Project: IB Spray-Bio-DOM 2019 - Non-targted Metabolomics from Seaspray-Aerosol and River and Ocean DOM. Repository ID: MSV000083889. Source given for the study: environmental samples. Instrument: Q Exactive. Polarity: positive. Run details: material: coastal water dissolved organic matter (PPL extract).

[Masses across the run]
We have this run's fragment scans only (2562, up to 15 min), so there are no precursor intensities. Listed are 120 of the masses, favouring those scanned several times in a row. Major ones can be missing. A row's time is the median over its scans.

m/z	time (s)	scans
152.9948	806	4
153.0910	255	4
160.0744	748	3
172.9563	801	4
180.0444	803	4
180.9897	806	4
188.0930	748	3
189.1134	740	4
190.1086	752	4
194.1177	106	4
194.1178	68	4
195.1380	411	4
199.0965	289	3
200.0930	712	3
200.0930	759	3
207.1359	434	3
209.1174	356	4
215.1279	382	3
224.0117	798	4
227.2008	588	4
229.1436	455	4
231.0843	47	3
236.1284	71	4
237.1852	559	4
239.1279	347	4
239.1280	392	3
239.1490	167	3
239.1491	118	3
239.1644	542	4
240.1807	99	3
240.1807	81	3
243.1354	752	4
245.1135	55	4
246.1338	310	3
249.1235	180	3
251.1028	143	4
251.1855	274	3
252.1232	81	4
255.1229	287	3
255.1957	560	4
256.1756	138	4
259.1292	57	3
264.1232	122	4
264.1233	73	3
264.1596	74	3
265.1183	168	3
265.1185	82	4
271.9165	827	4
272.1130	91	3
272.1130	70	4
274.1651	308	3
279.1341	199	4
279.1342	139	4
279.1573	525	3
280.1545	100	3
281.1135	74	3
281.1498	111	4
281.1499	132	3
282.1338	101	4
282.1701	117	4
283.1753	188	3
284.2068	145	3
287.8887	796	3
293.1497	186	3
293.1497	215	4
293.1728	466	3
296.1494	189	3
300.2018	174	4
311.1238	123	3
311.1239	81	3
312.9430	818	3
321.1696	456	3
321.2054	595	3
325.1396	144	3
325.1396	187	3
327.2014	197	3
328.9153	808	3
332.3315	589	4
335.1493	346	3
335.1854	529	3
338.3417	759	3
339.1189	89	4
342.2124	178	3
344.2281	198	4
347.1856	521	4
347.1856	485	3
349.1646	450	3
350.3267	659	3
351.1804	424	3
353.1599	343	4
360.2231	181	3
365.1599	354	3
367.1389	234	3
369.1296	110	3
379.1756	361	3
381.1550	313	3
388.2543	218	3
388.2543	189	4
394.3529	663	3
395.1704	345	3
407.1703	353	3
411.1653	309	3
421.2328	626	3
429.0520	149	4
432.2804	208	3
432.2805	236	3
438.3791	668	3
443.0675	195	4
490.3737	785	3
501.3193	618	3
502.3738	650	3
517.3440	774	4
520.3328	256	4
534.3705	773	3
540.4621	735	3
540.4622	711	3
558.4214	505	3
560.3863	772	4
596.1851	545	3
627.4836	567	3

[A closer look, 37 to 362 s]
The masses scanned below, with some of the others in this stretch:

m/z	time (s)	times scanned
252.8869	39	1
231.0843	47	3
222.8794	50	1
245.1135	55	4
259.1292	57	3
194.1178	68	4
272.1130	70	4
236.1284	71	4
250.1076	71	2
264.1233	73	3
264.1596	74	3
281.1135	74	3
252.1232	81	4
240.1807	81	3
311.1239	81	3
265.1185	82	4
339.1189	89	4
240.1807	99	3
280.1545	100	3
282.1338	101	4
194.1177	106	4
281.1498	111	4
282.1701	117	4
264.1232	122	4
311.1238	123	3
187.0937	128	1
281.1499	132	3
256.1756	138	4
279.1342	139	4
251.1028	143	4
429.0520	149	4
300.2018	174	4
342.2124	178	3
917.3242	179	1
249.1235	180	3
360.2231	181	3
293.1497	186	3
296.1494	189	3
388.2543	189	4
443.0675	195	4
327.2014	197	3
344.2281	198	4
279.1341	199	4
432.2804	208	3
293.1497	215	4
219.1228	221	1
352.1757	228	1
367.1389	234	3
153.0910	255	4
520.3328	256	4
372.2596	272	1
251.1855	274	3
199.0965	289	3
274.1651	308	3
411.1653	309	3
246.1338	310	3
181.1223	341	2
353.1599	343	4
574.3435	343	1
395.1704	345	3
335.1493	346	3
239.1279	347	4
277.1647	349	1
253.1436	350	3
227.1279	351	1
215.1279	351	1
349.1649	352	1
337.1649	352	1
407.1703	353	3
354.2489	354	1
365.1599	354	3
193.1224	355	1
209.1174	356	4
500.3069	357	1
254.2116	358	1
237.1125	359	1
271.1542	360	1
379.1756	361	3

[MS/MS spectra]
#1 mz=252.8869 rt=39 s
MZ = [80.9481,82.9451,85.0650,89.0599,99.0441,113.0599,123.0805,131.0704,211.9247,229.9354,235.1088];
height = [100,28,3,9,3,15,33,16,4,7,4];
Reads as inorganic or metal-containing ion.

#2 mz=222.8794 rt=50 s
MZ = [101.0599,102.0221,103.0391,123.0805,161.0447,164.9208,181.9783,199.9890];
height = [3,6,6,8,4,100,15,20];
No confident match or formula.

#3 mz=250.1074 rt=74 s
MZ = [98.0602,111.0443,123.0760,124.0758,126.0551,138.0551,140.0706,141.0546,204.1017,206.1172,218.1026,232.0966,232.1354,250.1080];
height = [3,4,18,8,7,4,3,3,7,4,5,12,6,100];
Ion formula C13H16NO4+; adduct and structure open.
Peaks:
98.0602: C5H8NO+
111.0443: C6H7O2+
124.0758: C7H10NO+
126.0551: C6H8NO2+
138.0551: C7H8NO2+
140.0706: C7H10NO2+
141.0546: C7H9O3+
204.1017: C12H14NO2+
206.1172: C12H16NO2+
232.0966: C13H14NO3+
250.1080: precursor

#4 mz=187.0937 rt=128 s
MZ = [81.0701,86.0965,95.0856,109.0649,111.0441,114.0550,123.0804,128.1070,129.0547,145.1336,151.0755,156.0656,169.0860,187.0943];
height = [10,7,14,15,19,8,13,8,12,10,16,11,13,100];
By mass alone: 156.0656 C7H10NO3+, 129.0547 C6H9O3+, 114.0550 C5H8NO2+, 111.0441 C6H7O2+.

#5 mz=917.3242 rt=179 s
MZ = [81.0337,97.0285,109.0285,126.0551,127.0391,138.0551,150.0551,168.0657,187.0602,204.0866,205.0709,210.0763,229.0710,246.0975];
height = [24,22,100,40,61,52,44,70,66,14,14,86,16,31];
Likely formula C36H56N2O25 ([M+H]+, ion C36H57N2O25+).
Peaks:
81.0337: C5H5O+
97.0285: C5H5O2+
109.0285: C6H5O2+
126.0551: C6H8NO2+
127.0391: C6H7O3+
138.0551: C7H8NO2+
150.0551: C8H8NO2+
168.0657: C8H10NO3+
187.0602: C8H11O5+
204.0866: C8H14NO5+
205.0709: C8H13O6+
210.0763: C10H12NO4+
229.0710: C10H13O6+
246.0975: C10H16NO6+

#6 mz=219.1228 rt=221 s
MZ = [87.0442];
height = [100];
Best ion formula, uncertain: C10H19O5+.
Peaks:
87.0442: C4H7O2+

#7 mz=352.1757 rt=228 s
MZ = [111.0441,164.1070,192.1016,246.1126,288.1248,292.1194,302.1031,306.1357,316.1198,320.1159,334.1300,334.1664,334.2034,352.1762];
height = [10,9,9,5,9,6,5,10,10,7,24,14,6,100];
Best ion formula, uncertain: C18H26NO6+.

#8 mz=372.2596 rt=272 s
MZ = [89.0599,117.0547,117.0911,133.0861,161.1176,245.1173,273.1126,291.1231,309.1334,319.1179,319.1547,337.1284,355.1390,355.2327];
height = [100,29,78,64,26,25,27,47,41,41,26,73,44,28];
Likely formula C16H34O8 ([M+NH4]+, ion C16H38NO8+).

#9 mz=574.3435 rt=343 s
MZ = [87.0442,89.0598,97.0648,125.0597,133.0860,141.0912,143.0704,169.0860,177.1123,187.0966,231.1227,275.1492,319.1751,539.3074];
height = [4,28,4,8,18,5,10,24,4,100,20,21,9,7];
Likely formula C25H48O13 ([M+NH4]+, ion C25H52NO13+).
Peaks:
89.0598: C4H9O2+
125.0597: C7H9O2+
133.0860: C6H13O3+
141.0912: C8H13O2+
143.0704: C7H11O3+
169.0860: C9H13O3+
177.1123: C8H17O4+
187.0966: C9H15O4+
231.1227: C11H19O5+
275.1492: C13H23O6+
539.3074: C25H47O12+
Possible structures for C25H48O13 [M+NH4]+ (probability):
O=C(O)CCCCCC(=O)OCCOCCOCCOCCOCCOCCOCCOCCOCCO (in silico) 0.19
not listed 0.81

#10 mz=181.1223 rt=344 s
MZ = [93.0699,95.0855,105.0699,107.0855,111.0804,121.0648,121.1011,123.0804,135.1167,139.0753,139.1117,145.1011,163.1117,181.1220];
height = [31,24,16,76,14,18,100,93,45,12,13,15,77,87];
Ion formula C11H17O2+; adduct and structure open. Possibly formed in the source.
Peaks:
93.0699: C7H9+
95.0855: C7H11+
105.0699: C8H9+
107.0855: C8H11+
111.0804: C7H11O+
121.0648: C8H9O+
121.1011: C9H13+
123.0804: C8H11O+
135.1167: C10H15+
139.0753: C8H11O2+
139.1117: C9H15O+
145.1011: C11H13+
163.1117: C11H15O+
181.1220: precursor

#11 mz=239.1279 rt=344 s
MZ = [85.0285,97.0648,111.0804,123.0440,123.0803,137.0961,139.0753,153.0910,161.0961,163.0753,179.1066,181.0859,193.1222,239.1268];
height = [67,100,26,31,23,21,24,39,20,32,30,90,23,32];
Ion formula C13H19O4+; adduct and structure open.
Peaks:
85.0285: C4H5O2+
97.0648: C6H9O+
111.0804: C7H11O+
123.0440: C7H7O2+
123.0803: C8H11O+
137.0961: C9H13O+
139.0753: C8H11O2+
153.0910: C9H13O2+
161.0961: C11H13O+
163.0753: C10H11O2+
179.1066: C11H15O2+
181.0859: C10H13O3+
193.1222: C12H17O2+
239.1268: precursor

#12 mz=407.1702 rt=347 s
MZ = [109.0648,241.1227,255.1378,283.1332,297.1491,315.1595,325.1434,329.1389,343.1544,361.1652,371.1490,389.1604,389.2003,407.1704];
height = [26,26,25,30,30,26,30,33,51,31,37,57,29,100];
Likely formula C21H26O8 ([M+H]+, ion C21H27O8+).
Peaks:
109.0648: C7H9O+
241.1227: C16H17O2+
255.1378: C17H19O2+
283.1332: C18H19O3+
297.1491: C19H21O3+
315.1595: C19H23O4+
325.1434: C20H21O4+
329.1389: C19H21O5+
343.1544: C20H23O5+
361.1652: C20H25O6+
371.1490: C21H23O6+
389.1604: C21H25O7+
407.1704: precursor

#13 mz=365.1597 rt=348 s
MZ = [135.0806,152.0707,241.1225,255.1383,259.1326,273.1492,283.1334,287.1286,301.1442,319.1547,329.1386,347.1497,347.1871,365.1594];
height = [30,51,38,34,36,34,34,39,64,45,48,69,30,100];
Likely formula C19H24O7 ([M+H]+, ion C19H25O7+).
Peaks:
135.0806: C9H11O+
241.1225: C16H17O2+
255.1383: C17H19O2+
259.1326: C16H19O3+
273.1492: C17H21O3+
283.1334: C18H19O3+
287.1286: C17H19O4+
301.1442: C18H21O4+
319.1547: C18H23O5+
329.1386: C19H21O5+
347.1497: C19H23O6+
365.1594: precursor

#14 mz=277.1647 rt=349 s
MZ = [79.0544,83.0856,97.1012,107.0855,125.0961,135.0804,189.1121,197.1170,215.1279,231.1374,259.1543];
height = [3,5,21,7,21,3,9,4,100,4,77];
Likely formula C13H24O6 ([M+H]+, ion C13H25O6+).
Peaks:
83.0856: C6H11+
97.1012: C7H13+
107.0855: C8H11+
125.0961: C8H13O+
189.1121: C9H17O4+
215.1279: C11H19O4+
259.1543: C13H23O5+
Possible structures for C13H24O6 [M+H]+ (probability):
bis(2-hydroxyethyl) nonanedioate, O=C(CCCCCCCC(=O)OCCO)OCCO 0.48
9-[2-(2-hydroxyethoxy)ethoxy]-9-oxononanoic acid, O=C(O)CCCCCCCC(=O)OCCOCCO 0.10
not listed 0.42

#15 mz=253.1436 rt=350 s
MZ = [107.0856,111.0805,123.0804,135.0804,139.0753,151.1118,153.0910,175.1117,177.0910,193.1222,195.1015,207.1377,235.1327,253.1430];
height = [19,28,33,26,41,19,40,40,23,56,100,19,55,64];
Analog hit: artemisinin | CC1CCC2C(C)C(=O)OC3OC4(C)CCC1C32OO4 | [M+H-H2O]+ | delta -12.0000 | -C. Ion formula C14H21O4+. The scaffold is a hypothesis.
Peaks:
107.0856: C8H11+
111.0805: C7H11O+
123.0804: C8H11O+
135.0804: C9H11O+
139.0753: C8H11O2+
151.1118: C10H15O+
153.0910: C9H13O2+
175.1117: C12H15O+
177.0910: C11H13O2+
193.1222: C12H17O2+
195.1015: C11H15O3+
207.1377: C13H19O2+
235.1327: C14H19O3+
253.1430: precursor

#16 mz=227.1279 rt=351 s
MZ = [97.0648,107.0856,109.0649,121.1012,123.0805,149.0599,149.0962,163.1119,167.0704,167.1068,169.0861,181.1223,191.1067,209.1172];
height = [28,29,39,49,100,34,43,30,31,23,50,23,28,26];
Ion formula C12H19O4+; adduct and structure open.
Peaks:
97.0648: C6H9O+
107.0856: C8H11+
109.0649: C7H9O+
121.1012: C9H13+
123.0805: C8H11O+
149.0599: C9H9O2+
149.0962: C10H13O+
163.1119: C11H15O+
167.0704: C9H11O3+
167.1068: C10H15O2+
169.0861: C9H13O3+
181.1223: C11H17O2+
191.1067: C12H15O2+
209.1172: C12H17O3+

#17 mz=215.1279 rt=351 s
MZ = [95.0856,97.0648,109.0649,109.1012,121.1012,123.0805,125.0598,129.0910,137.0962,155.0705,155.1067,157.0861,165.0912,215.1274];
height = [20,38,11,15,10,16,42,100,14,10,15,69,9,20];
Ion formula C11H19O4+; adduct and structure open. This ion alone may not settle the call.
Peaks:
95.0856: C7H11+
97.0648: C6H9O+
109.0649: C7H9O+
109.1012: C8H13+
121.1012: C9H13+
123.0805: C8H11O+
125.0598: C7H9O2+
129.0910: C7H13O2+
137.0962: C9H13O+
155.0705: C8H11O3+
155.1067: C9H15O2+
157.0861: C8H13O3+
165.0912: C10H13O2+
215.1274: precursor

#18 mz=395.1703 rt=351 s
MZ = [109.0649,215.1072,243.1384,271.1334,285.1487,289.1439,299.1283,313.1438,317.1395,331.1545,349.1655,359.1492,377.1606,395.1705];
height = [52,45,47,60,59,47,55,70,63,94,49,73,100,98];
Likely formula C20H26O8 ([M+H]+, ion C20H27O8+).
Peaks:
109.0649: C7H9O+
215.1072: C14H15O2+
243.1384: C16H19O2+
271.1334: C17H19O3+
285.1487: C18H21O3+
289.1439: C17H21O4+
299.1283: C18H19O4+
313.1438: C19H21O4+
317.1395: C18H21O5+
331.1545: C19H23O5+
349.1655: C19H25O6+
359.1492: C20H23O6+
377.1606: C20H25O7+
395.1705: precursor

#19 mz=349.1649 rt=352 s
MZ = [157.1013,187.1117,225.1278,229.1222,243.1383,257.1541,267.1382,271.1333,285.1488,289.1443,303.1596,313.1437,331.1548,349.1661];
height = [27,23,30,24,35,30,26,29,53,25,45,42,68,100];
Ion formula C19H25O6+; adduct and structure open.
Peaks:
157.1013: C12H13+
187.1117: C13H15O+
225.1278: C16H17O+
229.1222: C15H17O2+
243.1383: C16H19O2+
257.1541: C17H21O2+
267.1382: C18H19O2+
271.1333: C17H19O3+
285.1488: C18H21O3+
289.1443: C17H21O4+
303.1596: C18H23O4+
313.1437: C19H21O4+
331.1548: C19H23O5+
349.1661: precursor

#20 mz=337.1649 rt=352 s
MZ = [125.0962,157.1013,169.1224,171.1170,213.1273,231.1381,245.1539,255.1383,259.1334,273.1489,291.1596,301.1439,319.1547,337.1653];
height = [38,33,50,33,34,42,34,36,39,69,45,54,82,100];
Ion formula C18H25O6+; adduct and structure open.
Peaks:
125.0962: C8H13O+
157.1013: C12H13+
169.1224: C10H17O2+
171.1170: C13H15+
213.1273: C15H17O+
231.1381: C15H19O2+
245.1539: C16H21O2+
255.1383: C17H19O2+
259.1334: C16H19O3+
273.1489: C17H21O3+
291.1596: C17H23O4+
301.1439: C18H21O4+
319.1547: C18H23O5+
337.1653: precursor

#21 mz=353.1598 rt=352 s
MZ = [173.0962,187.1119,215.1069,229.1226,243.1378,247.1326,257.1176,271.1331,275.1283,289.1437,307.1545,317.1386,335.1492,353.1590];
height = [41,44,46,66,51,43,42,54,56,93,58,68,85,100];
Likely formula C18H24O7 ([M+H]+, ion C18H25O7+).
Peaks:
173.0962: C12H13O+
187.1119: C13H15O+
215.1069: C14H15O2+
229.1226: C15H17O2+
243.1378: C16H19O2+
247.1326: C15H19O3+
257.1176: C16H17O3+
271.1331: C17H19O3+
275.1283: C16H19O4+
289.1437: C17H21O4+
307.1545: C17H23O5+
317.1386: C18H21O5+
335.1492: C18H23O6+
353.1590: precursor

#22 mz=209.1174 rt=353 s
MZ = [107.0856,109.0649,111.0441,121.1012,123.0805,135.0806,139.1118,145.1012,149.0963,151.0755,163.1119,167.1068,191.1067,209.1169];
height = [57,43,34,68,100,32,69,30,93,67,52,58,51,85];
Ion formula C12H17O3+; adduct and structure open.
Peaks:
107.0856: C8H11+
109.0649: C7H9O+
111.0441: C6H7O2+
121.1012: C9H13+
123.0805: C8H11O+
135.0806: C9H11O+
139.1118: C9H15O+
145.1012: C11H13+
149.0963: C10H13O+
151.0755: C9H11O2+
163.1119: C11H15O+
167.1068: C10H15O2+
191.1067: C12H15O2+
209.1169: precursor

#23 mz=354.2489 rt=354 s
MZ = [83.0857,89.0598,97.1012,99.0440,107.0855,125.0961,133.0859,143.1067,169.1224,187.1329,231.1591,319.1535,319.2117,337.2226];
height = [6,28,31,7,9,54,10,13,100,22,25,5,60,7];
Likely formula C16H32O7 ([M+NH4]+, ion C16H36NO7+).
Peaks:
83.0857: C6H11+
89.0598: C4H9O2+
97.1012: C7H13+
99.0440: C5H7O2+
107.0855: C8H11+
125.0961: C8H13O+
133.0859: C6H13O3+
143.1067: C8H15O2+
169.1224: C10H17O2+
187.1329: C10H19O3+
319.2117: C16H31O6+
337.2226: C16H33O7+

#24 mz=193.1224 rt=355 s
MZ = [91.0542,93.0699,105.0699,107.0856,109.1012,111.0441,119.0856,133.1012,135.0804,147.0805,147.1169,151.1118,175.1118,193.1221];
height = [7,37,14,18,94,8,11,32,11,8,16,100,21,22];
Ion formula C12H17O2+; adduct and structure open.
Peaks:
91.0542: C7H7+
93.0699: C7H9+
105.0699: C8H9+
107.0856: C8H11+
109.1012: C8H13+
111.0441: C6H7O2+
119.0856: C9H11+
133.1012: C10H13+
135.0804: C9H11O+
147.0805: C10H11O+
147.1169: C11H15+
151.1118: C10H15O+
175.1118: C12H15O+
193.1221: precursor

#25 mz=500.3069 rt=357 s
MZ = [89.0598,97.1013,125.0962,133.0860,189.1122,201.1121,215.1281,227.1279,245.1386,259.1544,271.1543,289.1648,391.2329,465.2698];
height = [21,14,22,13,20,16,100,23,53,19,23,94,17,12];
Likely formula C22H42O11 ([M+NH4]+, ion C22H46NO11+).
Peaks:
89.0598: C4H9O2+
97.1013: C7H13+
125.0962: C8H13O+
133.0860: C6H13O3+
189.1122: C9H17O4+
201.1121: C10H17O4+
215.1281: C11H19O4+
227.1279: C12H19O4+
245.1386: C12H21O5+
259.1544: C13H23O5+
271.1543: C14H23O5+
391.2329: C19H35O8+
465.2698: C22H41O10+

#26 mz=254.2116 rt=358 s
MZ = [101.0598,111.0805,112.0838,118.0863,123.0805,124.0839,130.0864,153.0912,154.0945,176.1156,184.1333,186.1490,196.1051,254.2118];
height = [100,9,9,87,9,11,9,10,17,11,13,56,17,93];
Ion formula C15H28NO2+; adduct and structure open.
Peaks:
101.0598: C5H9O2+
111.0805: C7H11O+
118.0863: C5H12NO2+
123.0805: C8H11O+
130.0864: C6H12NO2+
153.0912: C9H13O2+
184.1333: C10H18NO2+
186.1490: C10H20NO2+
254.2118: precursor

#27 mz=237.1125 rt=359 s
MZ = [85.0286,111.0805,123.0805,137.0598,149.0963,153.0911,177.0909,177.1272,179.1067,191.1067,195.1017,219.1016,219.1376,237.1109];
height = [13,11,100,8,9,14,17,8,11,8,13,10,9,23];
Ion formula C13H17O4+; adduct and structure open.
Peaks:
85.0286: C4H5O2+
111.0805: C7H11O+
123.0805: C8H11O+
137.0598: C8H9O2+
149.0963: C10H13O+
153.0911: C9H13O2+
177.0909: C11H13O2+
179.1067: C11H15O2+
191.1067: C12H15O2+
195.1017: C11H15O3+
219.1016: C13H15O3+
237.1109: precursor

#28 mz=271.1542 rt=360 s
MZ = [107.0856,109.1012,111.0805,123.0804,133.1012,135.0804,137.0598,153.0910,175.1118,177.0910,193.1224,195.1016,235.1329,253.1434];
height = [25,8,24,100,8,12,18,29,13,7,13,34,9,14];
Ion formula C14H23O5+; adduct and structure open.
Peaks:
107.0856: C8H11+
109.1012: C8H13+
111.0805: C7H11O+
123.0804: C8H11O+
133.1012: C10H13+
135.0804: C9H11O+
137.0598: C8H9O2+
153.0910: C9H13O2+
175.1118: C12H15O+
177.0910: C11H13O2+
193.1224: C12H17O2+
195.1016: C11H15O3+
235.1329: C14H19O3+
253.1434: C14H21O4+

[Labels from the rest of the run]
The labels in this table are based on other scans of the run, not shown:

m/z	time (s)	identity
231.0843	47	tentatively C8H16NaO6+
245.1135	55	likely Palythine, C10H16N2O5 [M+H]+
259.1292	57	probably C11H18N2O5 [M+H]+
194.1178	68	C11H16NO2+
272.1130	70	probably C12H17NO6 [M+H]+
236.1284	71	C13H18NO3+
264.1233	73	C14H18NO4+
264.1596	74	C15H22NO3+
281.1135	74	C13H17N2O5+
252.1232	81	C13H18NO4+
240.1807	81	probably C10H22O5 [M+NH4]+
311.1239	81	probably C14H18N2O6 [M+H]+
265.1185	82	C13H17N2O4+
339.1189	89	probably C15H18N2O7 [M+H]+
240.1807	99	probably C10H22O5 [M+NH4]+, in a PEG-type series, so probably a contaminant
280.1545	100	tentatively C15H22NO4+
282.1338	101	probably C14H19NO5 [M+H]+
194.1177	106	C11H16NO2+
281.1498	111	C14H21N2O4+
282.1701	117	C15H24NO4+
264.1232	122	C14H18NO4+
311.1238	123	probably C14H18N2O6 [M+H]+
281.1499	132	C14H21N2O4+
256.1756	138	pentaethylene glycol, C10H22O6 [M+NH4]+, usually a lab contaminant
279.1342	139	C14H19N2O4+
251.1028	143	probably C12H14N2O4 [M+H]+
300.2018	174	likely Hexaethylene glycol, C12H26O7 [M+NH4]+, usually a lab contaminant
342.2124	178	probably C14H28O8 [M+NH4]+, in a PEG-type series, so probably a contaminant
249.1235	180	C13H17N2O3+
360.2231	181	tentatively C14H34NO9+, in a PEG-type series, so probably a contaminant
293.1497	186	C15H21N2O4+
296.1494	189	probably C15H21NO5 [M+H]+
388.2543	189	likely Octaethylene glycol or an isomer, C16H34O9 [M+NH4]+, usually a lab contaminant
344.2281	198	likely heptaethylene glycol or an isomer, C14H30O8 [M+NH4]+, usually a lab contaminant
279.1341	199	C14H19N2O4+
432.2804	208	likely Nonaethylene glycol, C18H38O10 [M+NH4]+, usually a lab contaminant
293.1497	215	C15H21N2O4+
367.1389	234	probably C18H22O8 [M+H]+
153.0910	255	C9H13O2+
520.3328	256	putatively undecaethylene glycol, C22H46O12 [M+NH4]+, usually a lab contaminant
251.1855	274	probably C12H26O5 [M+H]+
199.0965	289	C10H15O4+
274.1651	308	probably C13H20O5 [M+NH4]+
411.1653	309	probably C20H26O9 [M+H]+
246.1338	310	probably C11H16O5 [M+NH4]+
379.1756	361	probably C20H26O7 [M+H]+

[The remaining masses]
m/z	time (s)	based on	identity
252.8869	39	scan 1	probably an inorganic or metal-containing ion
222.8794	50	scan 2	unknown
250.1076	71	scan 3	C13H16NO4+
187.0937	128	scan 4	unknown
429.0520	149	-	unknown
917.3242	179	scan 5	probably C36H56N2O25 [M+H]+
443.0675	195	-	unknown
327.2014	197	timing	probably [M+H]+ of the molecule that gives 344.2281 (likely heptaethylene glycol or an isomer), usually a lab contaminant
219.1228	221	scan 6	tentatively C10H19O5+
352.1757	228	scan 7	tentatively C18H26NO6+
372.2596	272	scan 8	probably C16H34O8 [M+NH4]+, in a PEG-type series, so probably a contaminant
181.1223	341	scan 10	C11H17O2+
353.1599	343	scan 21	probably C18H24O7 [M+H]+
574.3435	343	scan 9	probably C25H48O13 [M+NH4]+, in a PEG-type series, so probably a contaminant
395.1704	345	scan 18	probably C20H26O8 [M+H]+
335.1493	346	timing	probably [M+H-H2O]+ of the molecule that gives 353.1599 (C18H24O7)
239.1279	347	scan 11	C13H19O4+
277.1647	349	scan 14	probably C13H24O6 [M+H]+
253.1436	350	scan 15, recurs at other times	C14H21O4+ (perhaps background, or a peak's tail)
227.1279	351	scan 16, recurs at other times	C12H19O4+ (perhaps background, or a peak's tail)
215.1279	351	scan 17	probably C11H19O4+, in a PEG-type series, so probably a contaminant
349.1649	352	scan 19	C19H25O6+
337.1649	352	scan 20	C18H25O6+
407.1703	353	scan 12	probably C21H26O8 [M+H]+
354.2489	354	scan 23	probably C16H32O7 [M+NH4]+, in a PEG-type series, so probably a contaminant
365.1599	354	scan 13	probably C19H24O7 [M+H]+
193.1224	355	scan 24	C12H17O2+
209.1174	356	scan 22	C12H17O3+
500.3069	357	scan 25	probably C22H42O11 [M+NH4]+, in a PEG-type series, so probably a contaminant
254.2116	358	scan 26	C15H28NO2+
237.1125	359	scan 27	C13H17O4+
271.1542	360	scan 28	C14H23O5+

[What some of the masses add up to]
- At 198 s, 2 masses probably come from one molecule, likely heptaethylene glycol or an isomer (C14H30O8), usually a lab contaminant: 344.2281 [M+NH4]+ and 327.2014 [M+H]+.
- At 343 s, 2 masses probably come from one molecule, C18H24O7: 353.1599 [M+H]+ and 335.1493 [M+H-H2O]+.